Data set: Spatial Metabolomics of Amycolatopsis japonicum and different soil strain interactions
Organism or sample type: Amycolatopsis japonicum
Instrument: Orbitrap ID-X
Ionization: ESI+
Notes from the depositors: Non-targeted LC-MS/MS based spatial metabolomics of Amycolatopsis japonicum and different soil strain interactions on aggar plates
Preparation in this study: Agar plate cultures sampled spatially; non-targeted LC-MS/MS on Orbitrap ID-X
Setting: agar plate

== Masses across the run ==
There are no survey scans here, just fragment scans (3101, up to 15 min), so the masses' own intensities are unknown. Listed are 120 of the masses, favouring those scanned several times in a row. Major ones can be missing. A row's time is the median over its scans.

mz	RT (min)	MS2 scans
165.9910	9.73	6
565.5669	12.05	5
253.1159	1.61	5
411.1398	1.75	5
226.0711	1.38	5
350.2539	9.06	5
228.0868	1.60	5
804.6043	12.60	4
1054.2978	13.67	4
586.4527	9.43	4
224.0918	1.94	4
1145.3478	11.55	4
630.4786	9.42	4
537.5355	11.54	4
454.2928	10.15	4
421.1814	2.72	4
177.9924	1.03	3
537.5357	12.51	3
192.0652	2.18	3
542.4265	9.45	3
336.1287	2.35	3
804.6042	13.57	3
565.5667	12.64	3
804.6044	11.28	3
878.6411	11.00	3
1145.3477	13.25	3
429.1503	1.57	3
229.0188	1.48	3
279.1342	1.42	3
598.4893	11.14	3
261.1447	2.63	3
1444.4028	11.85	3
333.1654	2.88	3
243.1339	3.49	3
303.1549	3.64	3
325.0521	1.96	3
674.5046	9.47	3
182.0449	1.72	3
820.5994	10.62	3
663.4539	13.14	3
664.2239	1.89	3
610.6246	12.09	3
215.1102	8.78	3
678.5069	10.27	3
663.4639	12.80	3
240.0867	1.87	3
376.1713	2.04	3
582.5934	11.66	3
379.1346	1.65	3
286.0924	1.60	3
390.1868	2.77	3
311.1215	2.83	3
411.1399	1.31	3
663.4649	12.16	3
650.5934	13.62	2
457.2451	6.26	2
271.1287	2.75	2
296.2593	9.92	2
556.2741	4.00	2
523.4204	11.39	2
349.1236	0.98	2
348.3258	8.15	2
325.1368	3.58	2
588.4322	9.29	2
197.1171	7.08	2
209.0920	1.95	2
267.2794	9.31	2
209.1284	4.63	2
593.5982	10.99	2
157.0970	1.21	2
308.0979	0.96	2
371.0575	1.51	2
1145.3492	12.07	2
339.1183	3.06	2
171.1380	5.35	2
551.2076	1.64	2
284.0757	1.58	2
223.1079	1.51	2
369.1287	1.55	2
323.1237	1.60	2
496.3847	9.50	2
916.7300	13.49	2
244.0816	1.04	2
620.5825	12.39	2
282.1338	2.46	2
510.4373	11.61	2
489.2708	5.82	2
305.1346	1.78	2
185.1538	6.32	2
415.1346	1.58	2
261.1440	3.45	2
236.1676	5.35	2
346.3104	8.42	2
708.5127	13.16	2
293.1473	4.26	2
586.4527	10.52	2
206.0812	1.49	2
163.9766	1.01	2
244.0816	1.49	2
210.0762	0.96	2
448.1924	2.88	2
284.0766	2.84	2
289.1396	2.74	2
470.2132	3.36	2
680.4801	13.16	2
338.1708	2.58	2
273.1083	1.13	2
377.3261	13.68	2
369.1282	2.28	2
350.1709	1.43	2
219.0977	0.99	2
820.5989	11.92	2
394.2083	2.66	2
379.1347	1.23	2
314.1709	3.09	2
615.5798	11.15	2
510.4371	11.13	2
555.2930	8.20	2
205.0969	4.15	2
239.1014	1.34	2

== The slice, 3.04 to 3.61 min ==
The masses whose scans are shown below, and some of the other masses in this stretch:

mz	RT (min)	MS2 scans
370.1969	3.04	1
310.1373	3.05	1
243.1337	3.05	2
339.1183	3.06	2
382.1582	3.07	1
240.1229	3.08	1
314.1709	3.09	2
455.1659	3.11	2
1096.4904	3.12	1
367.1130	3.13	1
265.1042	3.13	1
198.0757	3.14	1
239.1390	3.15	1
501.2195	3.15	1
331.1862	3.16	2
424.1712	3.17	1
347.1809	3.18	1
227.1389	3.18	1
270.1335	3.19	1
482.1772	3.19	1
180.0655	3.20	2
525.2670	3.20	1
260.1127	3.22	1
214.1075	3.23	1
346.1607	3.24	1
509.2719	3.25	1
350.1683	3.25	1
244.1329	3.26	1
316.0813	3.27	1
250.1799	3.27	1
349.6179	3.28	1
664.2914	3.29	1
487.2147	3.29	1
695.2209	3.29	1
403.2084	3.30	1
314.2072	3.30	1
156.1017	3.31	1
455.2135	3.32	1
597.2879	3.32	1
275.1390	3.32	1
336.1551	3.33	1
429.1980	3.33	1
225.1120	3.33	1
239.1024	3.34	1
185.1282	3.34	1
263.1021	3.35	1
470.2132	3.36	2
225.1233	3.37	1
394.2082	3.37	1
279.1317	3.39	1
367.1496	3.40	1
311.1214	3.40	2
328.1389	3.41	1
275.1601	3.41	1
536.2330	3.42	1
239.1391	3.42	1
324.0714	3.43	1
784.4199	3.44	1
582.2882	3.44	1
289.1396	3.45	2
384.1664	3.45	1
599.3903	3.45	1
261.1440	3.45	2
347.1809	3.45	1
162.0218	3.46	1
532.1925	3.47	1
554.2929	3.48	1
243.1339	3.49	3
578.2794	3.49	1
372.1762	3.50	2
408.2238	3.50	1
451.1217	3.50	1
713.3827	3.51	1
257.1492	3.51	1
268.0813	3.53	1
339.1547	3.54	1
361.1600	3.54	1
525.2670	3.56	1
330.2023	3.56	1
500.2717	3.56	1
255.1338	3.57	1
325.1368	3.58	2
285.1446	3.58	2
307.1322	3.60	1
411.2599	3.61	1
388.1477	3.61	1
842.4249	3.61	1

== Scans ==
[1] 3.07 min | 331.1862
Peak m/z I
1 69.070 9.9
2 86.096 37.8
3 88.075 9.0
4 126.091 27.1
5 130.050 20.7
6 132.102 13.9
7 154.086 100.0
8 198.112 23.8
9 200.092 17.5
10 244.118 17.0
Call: Likely formula C15H26N2O6 ([M+H]+, ion C15H27N2O6+). Confidence 0.99. Class: Carboxylic acids and derivatives.
Peak formulas, by exact mass: 244.118: C11H18NO5+; 200.092: C9H14NO4+; 198.112: C10H16NO3+; 154.086: C8H12NO2+; 132.102: C6H14NO2+; 130.050: C5H8NO3+; 126.091: C7H12NO+; 88.075: C4H10NO+; 86.096: C5H12N+; 69.070: C5H9+

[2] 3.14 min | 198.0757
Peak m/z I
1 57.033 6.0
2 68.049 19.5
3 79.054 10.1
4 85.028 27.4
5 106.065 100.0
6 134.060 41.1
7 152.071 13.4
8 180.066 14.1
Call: Likely formula C9H11NO4 ([M+H]+, ion C9H12NO4+). Confidence 0.92.
Ranked candidates for C9H11NO4 [M+H]+: 2-pyrrol-1-ylpentanedioic acid, O=C(O)CCC(C(=O)O)n1cccc1: 14%; other: 86%
Peak formulas, by exact mass: 180.066: C9H10NO3+; 152.071: C8H10NO2+; 134.060: C8H8NO+; 106.065: C7H8N+; 85.028: C4H5O2+; 79.054: C6H7+; 68.049: C4H6N+; 57.033: C3H5O+

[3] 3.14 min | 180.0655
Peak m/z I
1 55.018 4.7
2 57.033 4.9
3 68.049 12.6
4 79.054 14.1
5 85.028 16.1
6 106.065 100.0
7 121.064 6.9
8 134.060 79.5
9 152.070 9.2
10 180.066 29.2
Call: Elutes with scan 2, and together they fit one molecule, C9H11NO4, as [M+H]+ there and [M+H-H2O]+ here. That would make the ion C9H10NO3+.
Ranked candidates: 2-pyrrol-1-ylpentanedioic acid, O=C(O)CCC(C(=O)O)n1cccc1 as [M+H-H2O]+: 21%; 8-oxo-6,7-dihydro-5H-indolizine-5-carboxylic acid, O=C1CCC(C(=O)O)n2cccc21 as [M+H]+: 3%; other: 76%
Peak formulas, by exact mass: 180.066: C9H10NO3+ (precursor); 152.070: C8H10NO2+; 134.060: C8H8NO+; 121.064: C8H9O+; 106.065: C7H8N+; 85.028: C4H5O2+; 79.054: C6H7+; 68.049: C4H6N+; 57.033: C3H5O+; 55.018: C3H3O+

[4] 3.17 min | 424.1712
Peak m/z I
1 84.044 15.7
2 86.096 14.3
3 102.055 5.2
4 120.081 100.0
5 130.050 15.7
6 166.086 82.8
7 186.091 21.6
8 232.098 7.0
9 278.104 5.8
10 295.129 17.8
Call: Likely formula C19H25N3O8 ([M+H]+, ion C19H26N3O8+). Confidence 0.99. Class: Carboxylic acids and derivatives.
Ranked candidates for C19H25N3O8 [M+H]+: NC(CCC(=O)NC(CCC(=O)NC(Cc1ccccc1)C(=O)O)C(=O)O)C(=O)O (in silico): 17%; NC(CCC(=O)NC(CCC(=O)O)C(=O)NC(Cc1ccccc1)C(=O)O)C(=O)O (in silico): 3%; other: 80%
Peak formulas, by exact mass: 295.129: C14H19N2O5+; 186.091: C12H12NO+; 166.086: C9H12NO2+; 130.050: C5H8NO3+; 120.081: C8H10N+; 102.055: C4H8NO2+; 86.096: C5H12N+; 84.044: C4H6NO+

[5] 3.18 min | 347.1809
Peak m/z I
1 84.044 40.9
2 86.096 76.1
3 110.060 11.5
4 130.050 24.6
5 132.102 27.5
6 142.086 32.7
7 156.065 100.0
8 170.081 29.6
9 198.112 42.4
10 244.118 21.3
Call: Likely formula C15H26N2O7 ([M+H]+, ion C15H27N2O7+). Confidence 0.94.
Peak formulas, by exact mass: 244.118: C11H18NO5+; 198.112: C10H16NO3+; 170.081: C8H12NO3+; 156.065: C7H10NO3+; 142.086: C7H12NO2+; 132.102: C6H14NO2+; 130.050: C5H8NO3+; 110.060: C6H8NO+; 86.096: C5H12N+; 84.044: C4H6NO+

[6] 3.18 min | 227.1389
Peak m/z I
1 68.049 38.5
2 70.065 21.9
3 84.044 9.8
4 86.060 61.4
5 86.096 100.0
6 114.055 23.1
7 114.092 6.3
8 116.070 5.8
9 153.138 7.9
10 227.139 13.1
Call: Formula C11H18N2O3, ion [M+H]+. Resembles cyclo(L-Leu-L-4-Hyp) (CC(C)CC1NC(=O)C2CC(O)CN2C1=O) but not peak for peak; possibly an isomer.
Peak formulas, by exact mass: 227.139: C11H19N2O3+ (precursor); 153.138: C9H17N2+; 114.092: C6H12NO+; 114.055: C5H8NO2+; 86.096: C5H12N+; 86.060: C4H8NO+; 70.065: C4H8N+; 68.049: C4H6N+

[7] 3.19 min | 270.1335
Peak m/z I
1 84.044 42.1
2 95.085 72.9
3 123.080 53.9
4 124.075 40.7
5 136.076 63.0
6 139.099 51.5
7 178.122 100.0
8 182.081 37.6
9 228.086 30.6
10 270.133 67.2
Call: Ion formula C13H20NO5+; adduct and structure open. Confidence 1.00.
Peak formulas, by exact mass: 270.133: C13H20NO5+ (precursor); 228.086: C10H14NO5+; 182.081: C9H12NO3+; 178.122: C11H16NO+; 136.076: C8H10NO+; 124.075: C7H10NO+; 123.080: C8H11O+; 95.085: C7H11+; 84.044: C4H6NO+

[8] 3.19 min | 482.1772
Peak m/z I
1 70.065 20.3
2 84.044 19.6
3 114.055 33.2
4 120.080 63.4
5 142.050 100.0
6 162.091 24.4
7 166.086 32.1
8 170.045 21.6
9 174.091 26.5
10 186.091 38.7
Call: Small ions: 170.045 C7H8NO4+, 166.086 C9H12NO2+, 142.050 C6H8NO3+, 120.080 C8H10N+, 114.055 C5H8NO2+, 84.044 C4H6NO+, 70.065 C4H8N+. Possible markers: 120.080 (phenylalanine immonium), 84.044 (glutamate or glutamine fragment), 70.065 (proline immonium). Ranked ion formulas (unconfirmed): C21H28N3O10+, score 0.46. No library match.

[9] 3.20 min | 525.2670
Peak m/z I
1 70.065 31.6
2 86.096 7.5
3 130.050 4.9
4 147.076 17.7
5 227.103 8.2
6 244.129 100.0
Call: Ion formula C23H37N6O8+; adduct and structure open. Confidence 0.94.
Peak formulas, by exact mass: 244.129: C10H18N3O4+; 147.076: C5H11N2O3+; 130.050: C5H8NO3+; 86.096: C5H12N+; 70.065: C4H8N+

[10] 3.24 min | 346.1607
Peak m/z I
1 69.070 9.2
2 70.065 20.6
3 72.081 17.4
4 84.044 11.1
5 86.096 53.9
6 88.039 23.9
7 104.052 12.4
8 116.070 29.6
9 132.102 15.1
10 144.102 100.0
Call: Best ion formula, uncertain: C14H24N3O7+. Another ion of the same compound would help confirm this. Confidence 0.66.
Peak formulas, by exact mass: 144.102: C7H14NO2+; 132.102: C6H14NO2+; 116.070: C5H10NO2+; 88.039: C3H6NO2+; 86.096: C5H12N+; 84.044: C4H6NO+; 72.081: C4H10N+; 70.065: C4H8N+; 69.070: C5H9+

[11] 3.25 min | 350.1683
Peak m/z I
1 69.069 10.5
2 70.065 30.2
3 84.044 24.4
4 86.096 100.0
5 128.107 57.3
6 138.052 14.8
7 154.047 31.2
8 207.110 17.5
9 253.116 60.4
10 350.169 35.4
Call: Best ion formula, uncertain: C15H25N3NaO5+. Confidence 0.68.
Peak formulas, by exact mass: 350.169: C15H25N3NaO5+ (precursor); 253.116: C10H18N2NaO4+; 207.110: C9H16N2NaO2+; 154.047: C5H9NNaO3+; 138.052: C5H9NNaO2+; 128.107: C7H14NO+; 86.096: C5H12N+; 84.044: C4H6NO+; 70.065: C4H8N+; 69.069: C5H9+

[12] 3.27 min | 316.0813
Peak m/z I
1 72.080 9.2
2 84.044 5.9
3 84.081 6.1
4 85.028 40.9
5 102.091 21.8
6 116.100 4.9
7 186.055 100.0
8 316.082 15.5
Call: Ion C16H14NO6+; neutral C16H13NO6, RDBE 11; structure open.
Peak formulas, by exact mass: 316.082: C16H14NO6+ (precursor); 186.055: C11H8NO2+; 85.028: C4H5O2+; 84.044: C4H6NO+

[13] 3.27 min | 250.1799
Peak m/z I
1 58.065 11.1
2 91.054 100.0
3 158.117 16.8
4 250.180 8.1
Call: Likely formula C15H24NO2 ([M]+, ion C15H24NO2+). Confidence 0.91. Class: Benzene and substituted derivatives.
Ranked candidates for C15H24NO2 [M]+: C[N+](C)(CCCCCC(=O)O)Cc1ccccc1 (in silico): 23%; other: 77%
Peak formulas, by exact mass: 250.180: C15H24NO2+ (precursor); 158.117: C8H16NO2+; 91.054: C7H7+; 58.065: C3H8N+

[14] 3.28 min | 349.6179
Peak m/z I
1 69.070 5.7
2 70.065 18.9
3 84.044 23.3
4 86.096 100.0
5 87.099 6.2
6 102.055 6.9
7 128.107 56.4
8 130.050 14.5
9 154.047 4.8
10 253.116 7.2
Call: Small ions: 130.050 C5H8NO3+, 128.107 C7H14NO+, 102.055 C4H8NO2+, 86.096 C5H12N+, 84.044 C4H6NO+, 70.065 C4H8N+, 69.070 C5H9+. Possible markers: 86.096 (leucine or isoleucine immonium), 84.044 (glutamate or glutamine fragment), 70.065 (proline immonium). No formula scored well. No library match.

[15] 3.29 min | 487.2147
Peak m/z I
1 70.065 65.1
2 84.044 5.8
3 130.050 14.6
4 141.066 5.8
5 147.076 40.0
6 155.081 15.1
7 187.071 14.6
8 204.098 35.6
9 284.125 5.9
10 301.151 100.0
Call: Likely formula C19H30N6O9 ([M+H]+, ion C19H31N6O9+). Confidence 0.99.
Ranked candidates for C19H30N6O9 [M+H]+: NCC(=O)NC(CCC(=O)O)C(=O)N1CCCC1C(=O)NCC(=O)NC(CCC(N)=O)C(=O)O (in silico): 10%; other: 90%
Peak formulas, by exact mass: 301.151: C12H21N4O5+; 204.098: C7H14N3O4+; 187.071: C7H11N2O4+; 155.081: C7H11N2O2+; 147.076: C5H11N2O3+; 141.066: C6H9N2O2+; 130.050: C5H8NO3+; 84.044: C4H6NO+; 70.065: C4H8N+

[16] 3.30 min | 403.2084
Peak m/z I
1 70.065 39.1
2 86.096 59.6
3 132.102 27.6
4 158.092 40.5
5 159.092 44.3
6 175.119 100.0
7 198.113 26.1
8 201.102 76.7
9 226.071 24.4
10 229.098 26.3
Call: Likely formula C19H26N6O4 ([M+H]+, ion C19H27N6O4+). Confidence 1.00.
Peak formulas, by exact mass: 229.098: C13H13N2O2+; 226.071: C11H8N5O+; 201.102: C12H13N2O+; 198.113: C10H16NO3+; 175.119: C6H15N4O2+; 159.092: C10H11N2+; 158.092: C6H12N3O2+; 132.102: C6H14NO2+; 86.096: C5H12N+; 70.065: C4H8N+

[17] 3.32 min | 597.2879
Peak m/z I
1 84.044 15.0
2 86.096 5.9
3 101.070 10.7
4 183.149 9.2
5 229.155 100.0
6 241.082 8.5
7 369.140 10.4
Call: Likely formula C26H40N6O10 ([M+H]+, ion C26H41N6O10+). Confidence 0.96.
Ranked candidates for C26H40N6O10 [M+H]+: CCC(C)C(NC(=O)C1CCCN1C(=O)C(CCC(N)=O)NC(=O)C(CCC(=O)O)NC(=O)C1CCC(=O)N1)C(=O)O (in silico): 11%; CC(C)CC(NC(=O)C1CCCN1C(=O)C(CCC(N)=O)NC(=O)C(CCC(=O)O)NC(=O)C1CCC(=O)N1)C(=O)O (in silico): 3%; other: 86%
Peak formulas, by exact mass: 369.140: C15H21N4O7+; 229.155: C11H21N2O3+; 183.149: C10H19N2O+; 101.070: C4H9N2O+; 86.096: C5H12N+; 84.044: C4H6NO+

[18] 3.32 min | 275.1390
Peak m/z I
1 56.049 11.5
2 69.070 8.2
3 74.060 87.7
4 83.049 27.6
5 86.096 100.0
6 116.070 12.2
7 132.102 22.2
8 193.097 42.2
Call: Ion formula C15H19N2O3+; adduct and structure open. Confidence 0.97.
Peak formulas, by exact mass: 193.097: C10H13N2O2+; 132.102: C6H14NO2+; 116.070: C5H10NO2+; 86.096: C5H12N+; 83.049: C5H7O+; 74.060: C3H8NO+; 69.070: C5H9+; 56.049: C3H6N+

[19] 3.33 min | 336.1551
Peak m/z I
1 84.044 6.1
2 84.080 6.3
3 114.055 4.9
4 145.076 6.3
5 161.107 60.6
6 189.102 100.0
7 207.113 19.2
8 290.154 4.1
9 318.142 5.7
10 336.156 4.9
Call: Likely formula C16H21N3O5 ([M+H]+, ion C16H22N3O5+). Confidence 0.73.
Peak formulas, by exact mass: 336.156: C16H22N3O5+ (precursor); 207.113: C11H15N2O2+; 189.102: C11H13N2O+; 161.107: C10H13N2+; 145.076: C9H9N2+; 114.055: C5H8NO2+; 84.080: C5H10N+; 84.044: C4H6NO+

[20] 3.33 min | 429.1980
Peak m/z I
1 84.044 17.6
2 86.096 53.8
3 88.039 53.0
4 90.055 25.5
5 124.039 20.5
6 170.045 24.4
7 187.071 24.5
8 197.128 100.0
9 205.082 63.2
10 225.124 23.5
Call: Likely formula C18H28N4O8 ([M+H]+, ion C18H29N4O8+). Confidence 0.99.
Peak formulas, by exact mass: 225.124: C11H17N2O3+; 205.082: C7H13N2O5+; 197.128: C10H17N2O2+; 187.071: C7H11N2O4+; 170.045: C7H8NO4+; 124.039: C6H6NO2+; 90.055: C3H8NO2+; 88.039: C3H6NO2+; 86.096: C5H12N+; 84.044: C4H6NO+

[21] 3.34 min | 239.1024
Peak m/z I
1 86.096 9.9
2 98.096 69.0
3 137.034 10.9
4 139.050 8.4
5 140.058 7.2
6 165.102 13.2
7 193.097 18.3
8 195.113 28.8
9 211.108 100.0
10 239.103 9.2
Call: Likely formula C11H14N2O4 ([M+H]+, ion C11H15N2O4+). Confidence 0.75.
Peak formulas, by exact mass: 239.103: C11H15N2O4+ (precursor); 211.108: C10H15N2O3+; 195.113: C10H15N2O2+; 193.097: C10H13N2O2+; 165.102: C9H13N2O+; 139.050: C6H7N2O2+; 137.034: C6H5N2O2+; 98.096: C6H12N+; 86.096: C5H12N+

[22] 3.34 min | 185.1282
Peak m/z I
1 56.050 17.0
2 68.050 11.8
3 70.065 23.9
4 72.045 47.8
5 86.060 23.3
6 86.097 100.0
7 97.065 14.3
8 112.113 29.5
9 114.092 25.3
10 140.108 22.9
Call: Ion formula C9H17N2O2+; adduct and structure open. Possibly formed in the source. Confidence 0.98.
Peak formulas, by exact mass: 114.092: C6H12NO+; 112.113: C7H14N+; 97.065: C6H9O+; 86.097: C5H12N+; 86.060: C4H8NO+; 72.045: C3H6NO+; 70.065: C4H8N+; 68.050: C4H6N+; 56.050: C3H6N+

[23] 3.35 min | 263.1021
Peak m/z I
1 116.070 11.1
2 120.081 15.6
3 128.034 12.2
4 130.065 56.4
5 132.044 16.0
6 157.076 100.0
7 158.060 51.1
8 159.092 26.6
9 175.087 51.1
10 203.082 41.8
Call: Likely formula C13H14N2O4 ([M+H]+, ion C13H15N2O4+). Confidence 0.98.
Ranked candidates for C13H14N2O4 [M+H]+: CC(=O)N1C(C(=O)O)CC2(O)c3ccccc3NC12: 33%; 2-acetamido-3-(2-oxo-1,3-dihydroindol-3-yl)propanoic acid, CC(=O)NC(CC1C(=O)Nc2ccccc21)C(=O)O: 3%; CC(=O)N1c2ccccc2C2(O)CC(C(=O)O)NC12 (in silico): 3%; other: 61%
Peak formulas, by exact mass: 203.082: C11H11N2O2+; 175.087: C10H11N2O+; 159.092: C10H11N2+; 158.060: C10H8NO+; 157.076: C10H9N2+; 132.044: C8H6NO+; 130.065: C9H8N+; 128.034: C5H6NO3+; 120.081: C8H10N+; 116.070: C5H10NO2+

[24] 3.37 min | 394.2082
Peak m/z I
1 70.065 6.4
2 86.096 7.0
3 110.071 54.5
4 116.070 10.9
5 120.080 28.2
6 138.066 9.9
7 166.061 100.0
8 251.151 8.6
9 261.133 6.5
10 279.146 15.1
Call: Likely formula C18H27N5O5 ([M+H]+, ion C18H28N5O5+). Confidence 0.98.
Ranked candidates for C18H27N5O5 [M+H]+: CC(C)CC(NC(=O)C(Cc1cnc[nH]1)NC=O)C(=O)N1CCCC1C(=O)O (in silico): 7%; CCC(C)C(NC=O)C(=O)NC(Cc1cnc[nH]1)C(=O)N1CCCC1C(=O)O (in silico): 3%; other: 90%
Peak formulas, by exact mass: 279.146: C15H21NO4+•; 261.133: C13H17N4O2+; 166.061: C7H8N3O2+; 138.066: C6H8N3O+; 120.080: C8H10N+; 116.070: C5H10NO2+; 110.071: C5H8N3+; 86.096: C5H12N+; 70.065: C4H8N+

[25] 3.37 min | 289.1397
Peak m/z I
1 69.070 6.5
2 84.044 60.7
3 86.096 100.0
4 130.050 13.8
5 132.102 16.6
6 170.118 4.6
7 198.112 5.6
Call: Likely formula C12H20N2O6 ([M+H]+, ion C12H21N2O6+). Confidence 0.99. Class: Carboxylic acids and derivatives.
Peak formulas, by exact mass: 198.112: C10H16NO3+; 170.118: C9H16NO2+; 132.102: C6H14NO2+; 130.050: C5H8NO3+; 86.096: C5H12N+; 84.044: C4H6NO+; 69.070: C5H9+

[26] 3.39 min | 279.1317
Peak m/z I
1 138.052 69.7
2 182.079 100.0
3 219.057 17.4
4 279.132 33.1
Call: Likely formula C12H20N2O4 ([M+Na]+, ion C12H20N2NaO4+). Confidence 0.99.
Ranked candidates for C12H20N2O4 [M+Na]+: CC(=O)NC(C(=O)N1CCCC1C(=O)O)C(C)C: 26%; other: 74%
Peak formulas, by exact mass: 279.132: C12H20N2NaO4+ (precursor); 182.079: C7H13NNaO3+; 138.052: C5H9NNaO2+

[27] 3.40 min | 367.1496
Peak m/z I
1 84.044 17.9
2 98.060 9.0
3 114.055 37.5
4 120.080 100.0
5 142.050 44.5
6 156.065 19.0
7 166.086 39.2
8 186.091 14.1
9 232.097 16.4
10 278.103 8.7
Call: Likely formula C17H22N2O7 ([M+H]+, ion C17H23N2O7+). Confidence 0.96. Class: Carboxylic acids and derivatives.
Ranked candidates for C17H22N2O7 [M+H]+: COCC(=O)NC(CCC(=O)NC(Cc1ccccc1)C(=O)O)C(=O)O (in silico): 13%; other: 87%
Peak formulas, by exact mass: 232.097: C13H14NO3+; 186.091: C12H12NO+; 166.086: C9H12NO2+; 156.065: C7H10NO3+; 142.050: C6H8NO3+; 120.080: C8H10N+; 114.055: C5H8NO2+; 98.060: C5H8NO+; 84.044: C4H6NO+

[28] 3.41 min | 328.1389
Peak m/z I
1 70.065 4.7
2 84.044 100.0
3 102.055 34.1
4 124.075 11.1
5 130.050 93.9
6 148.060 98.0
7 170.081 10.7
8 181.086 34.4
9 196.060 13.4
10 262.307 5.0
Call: Ion formula C15H22NO7+; adduct and structure open. Confidence 0.95. Class: Carboxylic acids and derivatives.
Peak formulas, by exact mass: 196.060: C9H10NO4+; 181.086: C10H13O3+; 170.081: C8H12NO3+; 148.060: C5H10NO4+; 130.050: C5H8NO3+; 124.075: C7H10NO+; 102.055: C4H8NO2+; 84.044: C4H6NO+; 70.065: C4H8N+

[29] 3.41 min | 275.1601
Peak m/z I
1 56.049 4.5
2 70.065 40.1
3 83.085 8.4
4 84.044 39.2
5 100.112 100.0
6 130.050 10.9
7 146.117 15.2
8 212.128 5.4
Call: Likely formula C12H22N2O5 ([M+H]+, ion C12H23N2O5+). Confidence 0.95.
Ranked candidates for C12H22N2O5 [M+H]+: CCCCCC(NC(=O)CCC(N)C(=O)O)C(=O)O (in silico): 11%; other: 89%
Peak formulas, by exact mass: 212.128: C11H18NO3+; 146.117: C7H16NO2+; 130.050: C5H8NO3+; 100.112: C6H14N+; 84.044: C4H6NO+; 83.085: C6H11+; 70.065: C4H8N+; 56.049: C3H6N+

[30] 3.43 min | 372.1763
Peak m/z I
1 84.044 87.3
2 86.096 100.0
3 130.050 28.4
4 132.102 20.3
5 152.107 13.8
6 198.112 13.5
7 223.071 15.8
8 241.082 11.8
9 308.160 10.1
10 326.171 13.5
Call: Ion formula C16H26N3O7+; adduct and structure open. Confidence 0.97. Class: Carboxylic acids and derivatives.
Peak formulas, by exact mass: 326.171: C15H24N3O5+; 308.160: C15H22N3O4+; 241.082: C10H13N2O5+; 223.071: C10H11N2O4+; 198.112: C10H16NO3+; 152.107: C9H14NO+; 132.102: C6H14NO2+; 130.050: C5H8NO3+; 86.096: C5H12N+; 84.044: C4H6NO+

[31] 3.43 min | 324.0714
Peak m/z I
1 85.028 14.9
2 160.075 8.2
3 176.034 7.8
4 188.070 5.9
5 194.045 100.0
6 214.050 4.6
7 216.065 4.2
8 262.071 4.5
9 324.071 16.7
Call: Ion formula C14H14NO8+; adduct and structure open. Confidence 0.97.
Peak formulas, by exact mass: 324.071: C14H14NO8+ (precursor); 262.071: C13H12NO5+; 216.065: C12H10NO3+; 214.050: C12H8NO3+; 194.045: C9H8NO4+; 188.070: C11H10NO2+; 176.034: C9H6NO3+; 160.075: C10H10NO+; 85.028: C4H5O2+

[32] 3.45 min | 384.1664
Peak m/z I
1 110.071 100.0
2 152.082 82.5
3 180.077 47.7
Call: Likely formula C19H21N5O4 ([M+H]+, ion C19H22N5O4+). Confidence 1.00.
Ranked candidates for C19H21N5O4 [M+H]+: CC(=O)NC(Cc1cnc[nH]1)C(=O)NC(Cc1c[nH]c2ccccc12)C(=O)O (in silico): 21%; other: 79%
Peak formulas, by exact mass: 180.077: C8H10N3O2+; 152.082: C7H10N3O+; 110.071: C5H8N3+

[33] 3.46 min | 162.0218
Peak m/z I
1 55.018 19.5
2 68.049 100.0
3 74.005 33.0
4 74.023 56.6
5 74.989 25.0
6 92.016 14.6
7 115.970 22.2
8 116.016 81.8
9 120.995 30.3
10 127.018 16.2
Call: Ion formula C5H8NO3S+; adduct and structure open. Confidence 0.99.
Peak formulas, by exact mass: 120.995: C3H5O3S+; 116.016: C4H6NOS+; 92.016: C2H6NOS+; 74.989: C2H3OS+; 74.023: C2H4NO2+; 74.005: C2H4NS+; 68.049: C4H6N+; 55.018: C3H3O+

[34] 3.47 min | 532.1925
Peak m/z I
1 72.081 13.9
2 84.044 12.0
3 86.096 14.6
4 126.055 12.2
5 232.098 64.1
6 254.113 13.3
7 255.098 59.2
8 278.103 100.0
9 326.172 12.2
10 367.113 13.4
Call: Small ions: 126.055 C6H8NO2+, 86.096 C5H12N+, 84.044 C4H6NO+, 72.081 C4H10N+. No formula scored well. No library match.

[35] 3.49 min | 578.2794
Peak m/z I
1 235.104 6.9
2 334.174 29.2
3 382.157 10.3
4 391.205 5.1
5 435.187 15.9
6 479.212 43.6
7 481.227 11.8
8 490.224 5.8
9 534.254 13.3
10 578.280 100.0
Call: Best ion formula, uncertain: C25H41N5NaO9+. Another ion of the same compound would help confirm this. Confidence 0.69.
Peak formulas, by exact mass: 578.280: C25H41N5NaO9+ (precursor); 435.187: C20H27N4O7+; 391.205: C15H32N2NaO8+; 334.174: C15H25N3NaO4+; 235.104: C10H16N2NaO3+

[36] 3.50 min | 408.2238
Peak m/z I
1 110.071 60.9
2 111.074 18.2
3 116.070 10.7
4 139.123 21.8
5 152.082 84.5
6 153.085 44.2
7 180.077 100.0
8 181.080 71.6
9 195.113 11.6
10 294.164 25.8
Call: Likely formula C19H29N5O5 ([M+H]+, ion C19H30N5O5+). Confidence 0.81.
Ranked candidates for C19H29N5O5 [M+H]+: CCC(C)C(NC(=O)C1CCCN1C(=O)C(Cc1cnc[nH]1)NC(C)=O)C(=O)O: 9%; CC(=O)NC(Cc1cnc[nH]1)C(=O)NC(CC(C)C)C(=O)N1CCCC1C(=O)O (in silico): 8%; COC(=O)C(NC(=O)C1CCCN1C(=O)C(Cc1cnc[nH]1)NC(C)=O)C(C)C (in silico): 5%; CC(=O)NC(Cc1cnc[nH]1)C(=O)N1CCCC1C(=O)NC(CC(C)C)C(=O)O (in silico): 4%; other: 74%
Peak formulas, by exact mass: 195.113: C10H15N2O2+; 180.077: C8H10N3O2+; 152.082: C7H10N3O+; 139.123: C8H15N2+; 116.070: C5H10NO2+; 110.071: C5H8N3+

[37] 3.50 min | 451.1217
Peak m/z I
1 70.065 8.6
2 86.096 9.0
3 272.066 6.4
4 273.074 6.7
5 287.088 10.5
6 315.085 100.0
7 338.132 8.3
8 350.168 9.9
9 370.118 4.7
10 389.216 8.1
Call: Small ions: 86.096 C5H12N+, 70.065 C4H8N+. No formula scored well. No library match.

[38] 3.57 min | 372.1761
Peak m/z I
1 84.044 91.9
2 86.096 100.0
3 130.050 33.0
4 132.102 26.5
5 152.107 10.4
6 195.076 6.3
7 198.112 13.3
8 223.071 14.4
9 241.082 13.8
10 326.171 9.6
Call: Ion formula C16H26N3O7+; adduct and structure open. Confidence 0.97. Class: Carboxylic acids and derivatives.
Peak formulas, by exact mass: 326.171: C15H24N3O5+; 241.082: C10H13N2O5+; 223.071: C10H11N2O4+; 198.112: C10H16NO3+; 195.076: C9H11N2O3+; 152.107: C9H14NO+; 132.102: C6H14NO2+; 130.050: C5H8NO3+; 86.096: C5H12N+; 84.044: C4H6NO+

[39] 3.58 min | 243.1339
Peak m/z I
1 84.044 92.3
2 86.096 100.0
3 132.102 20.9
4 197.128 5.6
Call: Ion formula C11H19N2O4+; adduct and structure open. Confidence 1.00. Class: Carboxylic acids and derivatives.
Peak formulas, by exact mass: 197.128: C10H17N2O2+; 132.102: C6H14NO2+; 86.096: C5H12N+; 84.044: C4H6NO+

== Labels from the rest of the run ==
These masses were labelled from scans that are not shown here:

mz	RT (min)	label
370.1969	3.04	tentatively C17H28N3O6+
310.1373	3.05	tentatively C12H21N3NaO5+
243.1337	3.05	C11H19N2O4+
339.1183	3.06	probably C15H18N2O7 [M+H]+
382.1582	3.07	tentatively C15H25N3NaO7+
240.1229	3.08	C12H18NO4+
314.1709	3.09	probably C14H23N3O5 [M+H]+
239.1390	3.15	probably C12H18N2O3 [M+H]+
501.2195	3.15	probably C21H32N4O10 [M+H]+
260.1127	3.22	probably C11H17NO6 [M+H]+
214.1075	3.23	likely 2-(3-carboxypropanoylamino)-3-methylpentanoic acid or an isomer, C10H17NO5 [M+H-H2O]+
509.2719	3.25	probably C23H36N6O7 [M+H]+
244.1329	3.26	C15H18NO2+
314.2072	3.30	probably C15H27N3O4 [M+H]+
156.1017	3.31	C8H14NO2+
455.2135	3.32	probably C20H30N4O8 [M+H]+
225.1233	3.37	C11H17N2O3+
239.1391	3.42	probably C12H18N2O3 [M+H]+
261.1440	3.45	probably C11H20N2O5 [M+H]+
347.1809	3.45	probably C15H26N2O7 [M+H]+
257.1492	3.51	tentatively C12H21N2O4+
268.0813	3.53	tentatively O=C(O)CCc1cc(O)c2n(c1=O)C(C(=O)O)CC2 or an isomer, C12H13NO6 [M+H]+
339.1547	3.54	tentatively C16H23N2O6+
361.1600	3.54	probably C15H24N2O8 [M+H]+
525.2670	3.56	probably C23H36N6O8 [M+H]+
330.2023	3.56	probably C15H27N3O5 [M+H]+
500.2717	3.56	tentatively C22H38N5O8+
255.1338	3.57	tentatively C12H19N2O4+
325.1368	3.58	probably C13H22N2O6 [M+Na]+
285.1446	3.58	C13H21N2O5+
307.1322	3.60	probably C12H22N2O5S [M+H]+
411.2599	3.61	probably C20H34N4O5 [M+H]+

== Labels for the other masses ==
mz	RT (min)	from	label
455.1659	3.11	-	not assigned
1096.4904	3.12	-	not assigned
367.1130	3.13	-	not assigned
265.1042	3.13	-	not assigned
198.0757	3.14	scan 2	probably C9H11NO4 [M+H]+
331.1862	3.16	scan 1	probably C15H26N2O6 [M+H]+
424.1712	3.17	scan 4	probably C19H25N3O8 [M+H]+
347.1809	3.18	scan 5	probably C15H26N2O7 [M+H]+
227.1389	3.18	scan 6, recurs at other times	tentatively cyclo(L-Leu-L-4-Hyp) or an isomer, C11H18N2O3 [M+H]+ (perhaps background, or a peak's tail)
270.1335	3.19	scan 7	C13H20NO5+
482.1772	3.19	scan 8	not assigned
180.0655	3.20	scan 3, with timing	probably [M+H-H2O]+ of the molecule that gives 198.0757 (C9H11NO4)
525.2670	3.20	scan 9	C23H37N6O8+
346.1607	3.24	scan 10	tentatively C14H24N3O7+
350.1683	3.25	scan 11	tentatively C15H25N3NaO5+
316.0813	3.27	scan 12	C16H14NO6+
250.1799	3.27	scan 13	probably C15H24NO2 [M]+
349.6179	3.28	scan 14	not assigned
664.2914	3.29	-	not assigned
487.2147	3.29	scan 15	probably C19H30N6O9 [M+H]+
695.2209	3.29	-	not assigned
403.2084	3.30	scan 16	probably C19H26N6O4 [M+H]+
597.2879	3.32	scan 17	probably C26H40N6O10 [M+H]+
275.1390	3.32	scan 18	C15H19N2O3+
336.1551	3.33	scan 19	probably C16H21N3O5 [M+H]+
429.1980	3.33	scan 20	probably C18H28N4O8 [M+H]+
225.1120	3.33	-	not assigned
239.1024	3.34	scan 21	probably C11H14N2O4 [M+H]+
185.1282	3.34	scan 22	C9H17N2O2+
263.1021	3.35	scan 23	probably C13H14N2O4 [M+H]+
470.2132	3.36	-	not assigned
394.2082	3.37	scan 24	probably C18H27N5O5 [M+H]+
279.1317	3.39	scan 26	probably C12H20N2O4 [M+Na]+
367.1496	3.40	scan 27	probably C17H22N2O7 [M+H]+
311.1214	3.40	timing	probably [M+Na]+ of the molecule that gives 289.1396 (C12H20N2O6)
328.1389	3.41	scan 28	C15H22NO7+
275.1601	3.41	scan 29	probably C12H22N2O5 [M+H]+
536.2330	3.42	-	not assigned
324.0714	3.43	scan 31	C14H14NO8+
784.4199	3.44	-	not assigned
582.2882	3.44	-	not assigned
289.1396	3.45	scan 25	probably C12H20N2O6 [M+H]+
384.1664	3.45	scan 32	probably C19H21N5O4 [M+H]+
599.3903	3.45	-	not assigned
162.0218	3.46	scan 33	C5H8NO3S+
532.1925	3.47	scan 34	not assigned
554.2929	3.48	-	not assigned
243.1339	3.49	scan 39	C11H19N2O4+
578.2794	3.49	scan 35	tentatively C25H41N5NaO9+
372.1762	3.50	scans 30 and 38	C16H26N3O7+
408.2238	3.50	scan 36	probably C19H29N5O5 [M+H]+
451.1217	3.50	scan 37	not assigned
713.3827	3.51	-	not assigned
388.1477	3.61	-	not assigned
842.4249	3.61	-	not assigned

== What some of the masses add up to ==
- At 3.14 min, 2 masses probably come from one molecule, C9H11NO4: 198.0757 [M+H]+ and 180.0655 [M+H-H2O]+.
- At 3.45 min, 2 masses probably come from one molecule, C12H20N2O6: 289.1396 [M+H]+ and 311.1214 [M+Na]+.